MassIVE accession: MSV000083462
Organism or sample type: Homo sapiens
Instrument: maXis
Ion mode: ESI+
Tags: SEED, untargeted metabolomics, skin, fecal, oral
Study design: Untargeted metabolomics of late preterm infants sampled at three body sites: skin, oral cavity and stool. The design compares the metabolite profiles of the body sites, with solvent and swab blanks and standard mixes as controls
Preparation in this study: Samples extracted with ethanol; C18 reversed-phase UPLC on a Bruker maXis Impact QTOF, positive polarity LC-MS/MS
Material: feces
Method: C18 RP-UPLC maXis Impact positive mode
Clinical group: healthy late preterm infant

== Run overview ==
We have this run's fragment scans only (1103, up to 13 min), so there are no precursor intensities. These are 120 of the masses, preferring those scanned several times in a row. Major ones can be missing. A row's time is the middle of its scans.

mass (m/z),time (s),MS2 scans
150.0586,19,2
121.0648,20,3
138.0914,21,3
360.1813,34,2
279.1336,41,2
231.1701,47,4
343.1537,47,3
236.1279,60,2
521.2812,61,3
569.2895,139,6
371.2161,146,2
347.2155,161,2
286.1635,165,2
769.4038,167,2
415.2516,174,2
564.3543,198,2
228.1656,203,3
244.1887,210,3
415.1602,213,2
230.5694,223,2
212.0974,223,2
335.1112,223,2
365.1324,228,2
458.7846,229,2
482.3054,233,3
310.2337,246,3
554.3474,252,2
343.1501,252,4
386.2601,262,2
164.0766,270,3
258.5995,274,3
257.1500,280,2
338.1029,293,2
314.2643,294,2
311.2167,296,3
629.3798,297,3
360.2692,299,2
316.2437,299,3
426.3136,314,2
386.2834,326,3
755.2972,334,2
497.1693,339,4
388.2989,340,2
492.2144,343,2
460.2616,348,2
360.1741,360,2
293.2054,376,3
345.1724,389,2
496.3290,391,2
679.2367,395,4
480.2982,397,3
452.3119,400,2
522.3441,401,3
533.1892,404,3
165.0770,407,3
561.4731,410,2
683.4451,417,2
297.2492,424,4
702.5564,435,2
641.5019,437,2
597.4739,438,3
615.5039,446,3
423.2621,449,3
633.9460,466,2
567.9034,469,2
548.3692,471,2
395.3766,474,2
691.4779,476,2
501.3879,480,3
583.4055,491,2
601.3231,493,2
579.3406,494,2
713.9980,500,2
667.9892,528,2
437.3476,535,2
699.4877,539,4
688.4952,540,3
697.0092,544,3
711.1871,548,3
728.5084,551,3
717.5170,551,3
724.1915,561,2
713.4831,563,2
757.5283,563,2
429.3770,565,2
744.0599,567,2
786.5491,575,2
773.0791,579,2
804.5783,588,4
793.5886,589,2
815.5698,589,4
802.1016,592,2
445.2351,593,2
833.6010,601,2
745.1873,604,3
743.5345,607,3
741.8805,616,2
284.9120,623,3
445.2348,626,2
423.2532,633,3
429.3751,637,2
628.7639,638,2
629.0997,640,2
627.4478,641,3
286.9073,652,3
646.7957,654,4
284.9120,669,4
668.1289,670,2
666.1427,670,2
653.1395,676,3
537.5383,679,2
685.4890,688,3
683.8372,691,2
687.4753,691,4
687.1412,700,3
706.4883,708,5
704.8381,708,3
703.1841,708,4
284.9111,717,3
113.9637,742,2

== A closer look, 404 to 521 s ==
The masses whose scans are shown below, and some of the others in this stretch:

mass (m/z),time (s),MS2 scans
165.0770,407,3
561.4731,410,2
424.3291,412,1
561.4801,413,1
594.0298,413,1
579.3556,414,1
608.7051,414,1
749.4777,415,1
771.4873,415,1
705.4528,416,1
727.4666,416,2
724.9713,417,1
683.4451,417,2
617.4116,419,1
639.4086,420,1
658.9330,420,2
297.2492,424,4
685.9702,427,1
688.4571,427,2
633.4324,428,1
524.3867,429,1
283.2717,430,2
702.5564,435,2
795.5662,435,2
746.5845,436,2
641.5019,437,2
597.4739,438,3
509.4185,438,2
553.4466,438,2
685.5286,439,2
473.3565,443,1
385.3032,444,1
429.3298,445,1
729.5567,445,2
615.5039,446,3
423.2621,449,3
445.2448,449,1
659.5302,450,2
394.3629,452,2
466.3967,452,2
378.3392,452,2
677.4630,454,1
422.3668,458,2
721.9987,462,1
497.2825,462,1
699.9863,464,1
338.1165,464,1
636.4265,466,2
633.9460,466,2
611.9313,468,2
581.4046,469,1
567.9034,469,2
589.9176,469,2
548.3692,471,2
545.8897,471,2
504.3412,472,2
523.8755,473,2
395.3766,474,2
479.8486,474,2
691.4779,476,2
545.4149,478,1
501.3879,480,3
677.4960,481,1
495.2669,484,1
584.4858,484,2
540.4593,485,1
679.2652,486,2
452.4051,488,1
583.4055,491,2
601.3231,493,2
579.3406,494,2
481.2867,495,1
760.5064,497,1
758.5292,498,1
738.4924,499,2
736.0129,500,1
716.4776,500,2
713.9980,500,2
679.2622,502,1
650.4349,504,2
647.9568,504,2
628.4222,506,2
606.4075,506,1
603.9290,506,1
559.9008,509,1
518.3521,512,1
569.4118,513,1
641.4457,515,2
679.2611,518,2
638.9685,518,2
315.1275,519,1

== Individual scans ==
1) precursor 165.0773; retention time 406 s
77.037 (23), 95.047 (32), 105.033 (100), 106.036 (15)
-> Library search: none. Ranked ion formulas (unconfirmed): C7H9N4O+ 0.81. The first would be C7H8N4O as [M+H]+.

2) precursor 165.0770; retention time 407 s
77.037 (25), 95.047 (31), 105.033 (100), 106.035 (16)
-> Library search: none. Ranked ion formulas (unconfirmed): C7H9N4O+ 0.83.

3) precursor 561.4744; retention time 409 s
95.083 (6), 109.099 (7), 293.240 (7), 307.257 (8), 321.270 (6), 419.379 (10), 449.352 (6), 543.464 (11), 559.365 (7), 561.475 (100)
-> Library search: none. No confident formula. Precursor loses H2O to 543.464.

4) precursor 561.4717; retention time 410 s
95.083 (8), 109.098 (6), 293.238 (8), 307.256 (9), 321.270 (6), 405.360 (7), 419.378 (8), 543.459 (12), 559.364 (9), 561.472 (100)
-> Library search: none. No confident formula. Precursor loses H2O to 543.459.

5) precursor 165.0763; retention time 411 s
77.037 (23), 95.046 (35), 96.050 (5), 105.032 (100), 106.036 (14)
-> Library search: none. Ranked ion formulas (unconfirmed): C7H9N4O+ 0.85.

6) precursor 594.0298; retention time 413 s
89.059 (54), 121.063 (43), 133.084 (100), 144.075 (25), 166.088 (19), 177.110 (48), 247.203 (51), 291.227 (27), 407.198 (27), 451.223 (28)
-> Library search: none. No confident formula. Fragments with one fitting formula: 89.059 C4H9O2+. Commonly read as 89.059 (polyethylene glycol unit), though other structures fit.

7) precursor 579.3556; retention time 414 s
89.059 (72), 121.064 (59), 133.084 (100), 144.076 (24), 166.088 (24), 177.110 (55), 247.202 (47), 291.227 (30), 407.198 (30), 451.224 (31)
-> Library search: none. No confident formula. Fragments with one fitting formula: 89.059 C4H9O2+. Commonly read as 89.059 (polyethylene glycol unit), though other structures fit.

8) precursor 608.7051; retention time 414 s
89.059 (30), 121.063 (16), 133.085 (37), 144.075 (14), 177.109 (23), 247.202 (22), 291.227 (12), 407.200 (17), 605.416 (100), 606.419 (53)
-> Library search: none. No confident formula. Fragments with one fitting formula: 89.059 C4H9O2+. Commonly read as 89.059 (polyethylene glycol unit), though other structures fit.

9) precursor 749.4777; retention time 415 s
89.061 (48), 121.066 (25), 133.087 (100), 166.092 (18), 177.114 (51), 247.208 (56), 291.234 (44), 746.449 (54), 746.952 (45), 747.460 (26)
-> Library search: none. No confident formula. Fragments with one fitting formula: 89.061 C4H9O2+. Commonly read as 89.061 (polyethylene glycol unit), though other structures fit.

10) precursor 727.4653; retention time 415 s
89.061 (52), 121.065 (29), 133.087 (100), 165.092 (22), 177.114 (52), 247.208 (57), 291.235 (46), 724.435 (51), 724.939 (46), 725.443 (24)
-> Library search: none. No confident formula. Fragments with one fitting formula: 89.061 C4H9O2+. Commonly read as 89.061 (polyethylene glycol unit), though other structures fit.

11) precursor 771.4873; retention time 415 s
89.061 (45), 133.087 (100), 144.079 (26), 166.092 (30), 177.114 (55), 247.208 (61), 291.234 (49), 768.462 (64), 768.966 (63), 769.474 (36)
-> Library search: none. No confident formula. Fragments with one fitting formula: 89.061 C4H9O2+. Commonly read as 89.061 (polyethylene glycol unit), though other structures fit.

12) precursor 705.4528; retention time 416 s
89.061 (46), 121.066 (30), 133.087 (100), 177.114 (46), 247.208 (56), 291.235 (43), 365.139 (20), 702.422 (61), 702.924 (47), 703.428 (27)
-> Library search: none. No confident formula. Fragments with one fitting formula: 89.061 C4H9O2+. Commonly read as 89.061 (polyethylene glycol unit), though other structures fit.

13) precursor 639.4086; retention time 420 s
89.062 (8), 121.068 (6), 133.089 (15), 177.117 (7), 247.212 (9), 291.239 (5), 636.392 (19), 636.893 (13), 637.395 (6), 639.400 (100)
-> Tentative composition C33H60NaO10+. This scan alone may not settle the call.

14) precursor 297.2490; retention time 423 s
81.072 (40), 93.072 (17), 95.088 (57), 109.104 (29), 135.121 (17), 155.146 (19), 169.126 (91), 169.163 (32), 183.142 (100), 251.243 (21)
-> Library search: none. No confident formula. Precursor loses CH2O2 to 251.243.

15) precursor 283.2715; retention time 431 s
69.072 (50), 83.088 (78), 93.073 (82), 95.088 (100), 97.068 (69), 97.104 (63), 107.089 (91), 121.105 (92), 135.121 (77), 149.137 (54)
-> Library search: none. No confident formula.

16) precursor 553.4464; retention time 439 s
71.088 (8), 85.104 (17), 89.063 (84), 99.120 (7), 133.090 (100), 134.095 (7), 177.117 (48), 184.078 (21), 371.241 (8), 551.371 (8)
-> Tentative composition C28H61N2O8+. This ion alone may not settle the call. Much of the strong signal is not assigned to this ion.

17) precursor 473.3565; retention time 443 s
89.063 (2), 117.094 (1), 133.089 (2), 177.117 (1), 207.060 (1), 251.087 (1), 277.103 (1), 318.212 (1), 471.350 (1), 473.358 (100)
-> Tentative composition C30H49O4+. This scan alone may not settle the call.

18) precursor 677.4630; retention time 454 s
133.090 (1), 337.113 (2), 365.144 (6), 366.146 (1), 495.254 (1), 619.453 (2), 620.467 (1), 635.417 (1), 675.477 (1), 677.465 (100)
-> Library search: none. No confident formula. Precursor loses C3H6 to 635.417.

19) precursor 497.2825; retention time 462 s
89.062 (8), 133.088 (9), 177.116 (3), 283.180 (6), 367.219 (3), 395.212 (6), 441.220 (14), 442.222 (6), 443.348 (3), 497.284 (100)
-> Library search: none. No confident formula. Precursor loses C4H8 to 441.220.

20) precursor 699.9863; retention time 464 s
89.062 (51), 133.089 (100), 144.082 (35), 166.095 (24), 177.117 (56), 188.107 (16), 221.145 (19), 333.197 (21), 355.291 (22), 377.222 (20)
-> Level 4: C18H20BrF2N3O19 | [M+H]+.
Peak assignments: m/z 166.095 C8H12N3O+

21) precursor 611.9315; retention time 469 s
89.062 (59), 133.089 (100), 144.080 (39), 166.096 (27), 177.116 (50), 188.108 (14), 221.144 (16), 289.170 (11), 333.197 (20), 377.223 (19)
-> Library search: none. No confident formula.

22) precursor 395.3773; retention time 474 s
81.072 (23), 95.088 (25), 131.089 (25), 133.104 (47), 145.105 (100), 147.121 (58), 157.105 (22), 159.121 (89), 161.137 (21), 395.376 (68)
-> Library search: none. No confident formula.

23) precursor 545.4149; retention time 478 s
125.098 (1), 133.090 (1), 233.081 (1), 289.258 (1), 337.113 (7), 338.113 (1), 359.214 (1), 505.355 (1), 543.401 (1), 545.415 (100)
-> Tentative composition C32H58NaO5+. This ion alone may not settle the call.

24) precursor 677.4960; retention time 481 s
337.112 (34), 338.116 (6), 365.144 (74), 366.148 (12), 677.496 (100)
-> Tentative composition C38H70NaO8+. This ion alone may not settle the call.

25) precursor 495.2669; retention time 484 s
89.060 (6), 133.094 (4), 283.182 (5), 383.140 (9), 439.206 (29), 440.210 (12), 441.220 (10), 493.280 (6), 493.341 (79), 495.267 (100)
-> Tentative composition C30H40O4P+. This scan alone may not settle the call.

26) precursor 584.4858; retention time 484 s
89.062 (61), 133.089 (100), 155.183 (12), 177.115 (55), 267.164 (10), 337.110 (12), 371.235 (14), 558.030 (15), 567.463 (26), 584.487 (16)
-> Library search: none. No confident formula. Precursor loses NH3 to 567.463.

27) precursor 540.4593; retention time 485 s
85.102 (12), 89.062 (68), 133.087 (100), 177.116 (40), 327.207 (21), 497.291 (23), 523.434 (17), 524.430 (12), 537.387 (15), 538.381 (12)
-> Tentative composition C32H62NO5+. This scan alone may not settle the call.
Peak assignments: m/z 524.430 C31H58NO5+ | m/z 523.434 C32H59O5+ | m/z 85.102 C6H13+

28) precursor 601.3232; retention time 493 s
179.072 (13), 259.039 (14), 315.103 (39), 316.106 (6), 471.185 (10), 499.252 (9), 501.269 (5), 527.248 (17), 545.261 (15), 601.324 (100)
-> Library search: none. Ranked ion formulas (unconfirmed): C30H49O12+ 0.20. Precursor loses C4H8 to 545.261.

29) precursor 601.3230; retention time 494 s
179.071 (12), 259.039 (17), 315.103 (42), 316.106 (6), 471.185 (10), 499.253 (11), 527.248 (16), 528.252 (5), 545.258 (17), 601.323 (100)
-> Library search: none. Ranked ion formulas (unconfirmed): C30H49O12+ 0.17. Precursor loses C4H8 to 545.258.

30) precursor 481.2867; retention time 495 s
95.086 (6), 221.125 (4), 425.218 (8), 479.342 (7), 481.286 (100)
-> Tentative composition C32H37N2O2+. This scan alone may not settle the call.
Chance of each structure for C32H36N2O2 [M+H]+: 4-[4-(4-butoxyanilino)phenyl]-N-(4-butoxyphenyl)aniline, CCCCOc1ccc(Nc2ccc(-c3ccc(Nc4ccc(OCCCC)cc4)cc3)cc2)cc1, p=6% | CCCCn1c2cc3c(=O)c4c(C)cc(C)cc4n(CCCC)c3cc2c(=O)c2c(C)cc(C)cc21, p=5% | 2,5,9-tributyl-12H-quinolino[2,3-b]acridine-7,14-dione, CCCCc1ccc2[nH]c3cc4c(=O)c5cc(CCCC)ccc5n(CCCC)c4cc3c(=O)c2c1, p=3% | none of these, p=86%
Peak assignments: m/z 481.286 precursor | m/z 425.218 C28H29N2O2+ | m/z 95.086 C7H11+

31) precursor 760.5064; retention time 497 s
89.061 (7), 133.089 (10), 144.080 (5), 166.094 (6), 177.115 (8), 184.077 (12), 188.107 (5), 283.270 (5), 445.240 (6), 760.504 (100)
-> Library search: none. No confident formula. Fragments with one fitting formula: 89.061 C4H9O2+. Commonly read as 89.061 (polyethylene glycol unit), though other structures fit.

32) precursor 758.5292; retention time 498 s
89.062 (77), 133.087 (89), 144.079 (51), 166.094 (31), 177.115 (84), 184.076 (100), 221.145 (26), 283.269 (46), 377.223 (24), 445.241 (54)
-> Tentative composition C41H77NO9P+.
Peak assignments: m/z 184.076 C12H10NO+ | m/z 144.079 C10H10N+

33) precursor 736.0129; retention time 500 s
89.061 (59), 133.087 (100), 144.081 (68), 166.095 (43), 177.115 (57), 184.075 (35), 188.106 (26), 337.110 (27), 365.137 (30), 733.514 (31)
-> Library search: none. No confident formula. Fragments with one fitting formula: 89.061 C4H9O2+. Commonly read as 89.061 (polyethylene glycol unit), though other structures fit.

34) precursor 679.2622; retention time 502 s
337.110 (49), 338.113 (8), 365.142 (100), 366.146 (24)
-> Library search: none. Ranked ion formulas (unconfirmed): C33H43O15+ 0.23.

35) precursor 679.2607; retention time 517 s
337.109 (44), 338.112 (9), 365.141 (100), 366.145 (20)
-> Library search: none. Ranked ion formulas (unconfirmed): C33H43O15+ 0.25.

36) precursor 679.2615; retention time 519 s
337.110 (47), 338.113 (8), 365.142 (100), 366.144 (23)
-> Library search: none. Ranked ion formulas (unconfirmed): C33H43O15+ 0.21.

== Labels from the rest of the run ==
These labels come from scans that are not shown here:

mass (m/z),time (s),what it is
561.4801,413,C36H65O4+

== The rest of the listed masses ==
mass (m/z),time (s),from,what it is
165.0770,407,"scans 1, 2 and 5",unlabelled
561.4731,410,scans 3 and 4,unlabelled
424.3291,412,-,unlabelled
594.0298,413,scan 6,unlabelled
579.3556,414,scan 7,unlabelled
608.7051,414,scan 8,unlabelled
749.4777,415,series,"likely an ethoxylated polymer, in a series with steps of C2H4O"
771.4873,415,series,"likely an ethoxylated polymer, in a series with steps of C2H4O"
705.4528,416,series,"likely an ethoxylated polymer, in a series with steps of C2H4O"
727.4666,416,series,"likely an ethoxylated polymer, in a series with steps of C2H4O"
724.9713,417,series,"likely an ethoxylated polymer, in a series with steps of C2H4O"
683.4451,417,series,"likely an ethoxylated polymer, in a series with steps of C2H4O"
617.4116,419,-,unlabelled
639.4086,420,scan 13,tentatively C33H60NaO10+
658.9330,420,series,"likely an ethoxylated polymer, in a series with steps of C2H4O"
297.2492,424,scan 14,unlabelled
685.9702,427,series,"likely an ethoxylated polymer, in a series with steps of C2H4O"
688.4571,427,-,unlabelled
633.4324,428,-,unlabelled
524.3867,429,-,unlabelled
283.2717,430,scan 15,unlabelled
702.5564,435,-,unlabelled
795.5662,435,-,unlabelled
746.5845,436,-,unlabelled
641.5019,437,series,"likely an ethoxylated polymer, in a series with steps of C2H4O"
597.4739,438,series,"likely an ethoxylated polymer, in a series with steps of C2H4O"
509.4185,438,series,"likely an ethoxylated polymer, in a series with steps of C2H4O"
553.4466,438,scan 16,tentatively C28H61N2O8+ (the spectrum may be mixed)
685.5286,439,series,"likely an ethoxylated polymer, in a series with steps of C2H4O"
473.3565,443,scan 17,tentatively C30H49O4+
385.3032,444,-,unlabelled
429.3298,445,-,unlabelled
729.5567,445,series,"likely an ethoxylated polymer, in a series with steps of C2H4O"
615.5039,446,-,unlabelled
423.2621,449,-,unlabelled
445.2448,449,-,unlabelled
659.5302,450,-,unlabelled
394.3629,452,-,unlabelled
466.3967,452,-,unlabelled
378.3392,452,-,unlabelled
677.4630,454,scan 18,unlabelled
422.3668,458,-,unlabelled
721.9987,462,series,"likely an ethoxylated polymer, in a series with steps of C2H4O"
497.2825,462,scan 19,unlabelled
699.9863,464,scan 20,probably C18H20BrF2N3O19 [M+H]+
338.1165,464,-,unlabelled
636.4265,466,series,"likely an ethoxylated polymer, in a series with steps of C2H4O"
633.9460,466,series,"likely an ethoxylated polymer, in a series with steps of C2H4O"
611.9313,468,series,"likely an ethoxylated polymer, in a series with steps of C2H4O"
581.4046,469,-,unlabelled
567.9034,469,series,"likely an ethoxylated polymer, in a series with steps of C2H4O"
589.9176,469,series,"likely an ethoxylated polymer, in a series with steps of C2H4O"
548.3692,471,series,"likely an ethoxylated polymer, in a series with steps of C2H4O"
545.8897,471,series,"likely an ethoxylated polymer, in a series with steps of C2H4O"
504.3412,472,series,"likely an ethoxylated polymer, in a series with steps of C2H4O"
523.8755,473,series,"likely an ethoxylated polymer, in a series with steps of C2H4O"
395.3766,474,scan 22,unlabelled
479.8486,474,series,"likely an ethoxylated polymer, in a series with steps of C2H4O"
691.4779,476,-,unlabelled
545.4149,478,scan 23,tentatively C32H58NaO5+
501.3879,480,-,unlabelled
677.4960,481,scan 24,tentatively C38H70NaO8+
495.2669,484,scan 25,tentatively C30H40O4P+
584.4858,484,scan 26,unlabelled
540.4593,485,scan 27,tentatively C32H62NO5+
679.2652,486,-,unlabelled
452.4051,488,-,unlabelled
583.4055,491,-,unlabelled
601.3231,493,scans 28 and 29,unlabelled
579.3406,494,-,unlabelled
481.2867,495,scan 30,tentatively C32H37N2O2+
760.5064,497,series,"likely an ethoxylated polymer, in a series with steps of C2H4O"
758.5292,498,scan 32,tentatively C41H77NO9P+
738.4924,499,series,"likely an ethoxylated polymer, in a series with steps of C2H4O"
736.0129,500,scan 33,unlabelled
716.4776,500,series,"likely an ethoxylated polymer, in a series with steps of C2H4O"
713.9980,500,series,"likely an ethoxylated polymer, in a series with steps of C2H4O"
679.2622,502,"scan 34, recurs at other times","unlabelled (perhaps background, or a peak's tail)"
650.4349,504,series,"likely an ethoxylated polymer, in a series with steps of C2H4O"
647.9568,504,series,"likely an ethoxylated polymer, in a series with steps of C2H4O"
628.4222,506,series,"likely an ethoxylated polymer, in a series with steps of C2H4O"
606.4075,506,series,"likely an ethoxylated polymer, in a series with steps of C2H4O"
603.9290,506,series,"likely an ethoxylated polymer, in a series with steps of C2H4O"
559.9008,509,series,"likely an ethoxylated polymer, in a series with steps of C2H4O"
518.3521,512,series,"likely an ethoxylated polymer, in a series with steps of C2H4O"
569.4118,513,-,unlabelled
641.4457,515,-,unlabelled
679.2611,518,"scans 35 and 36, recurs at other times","unlabelled (perhaps background, or a peak's tail)"
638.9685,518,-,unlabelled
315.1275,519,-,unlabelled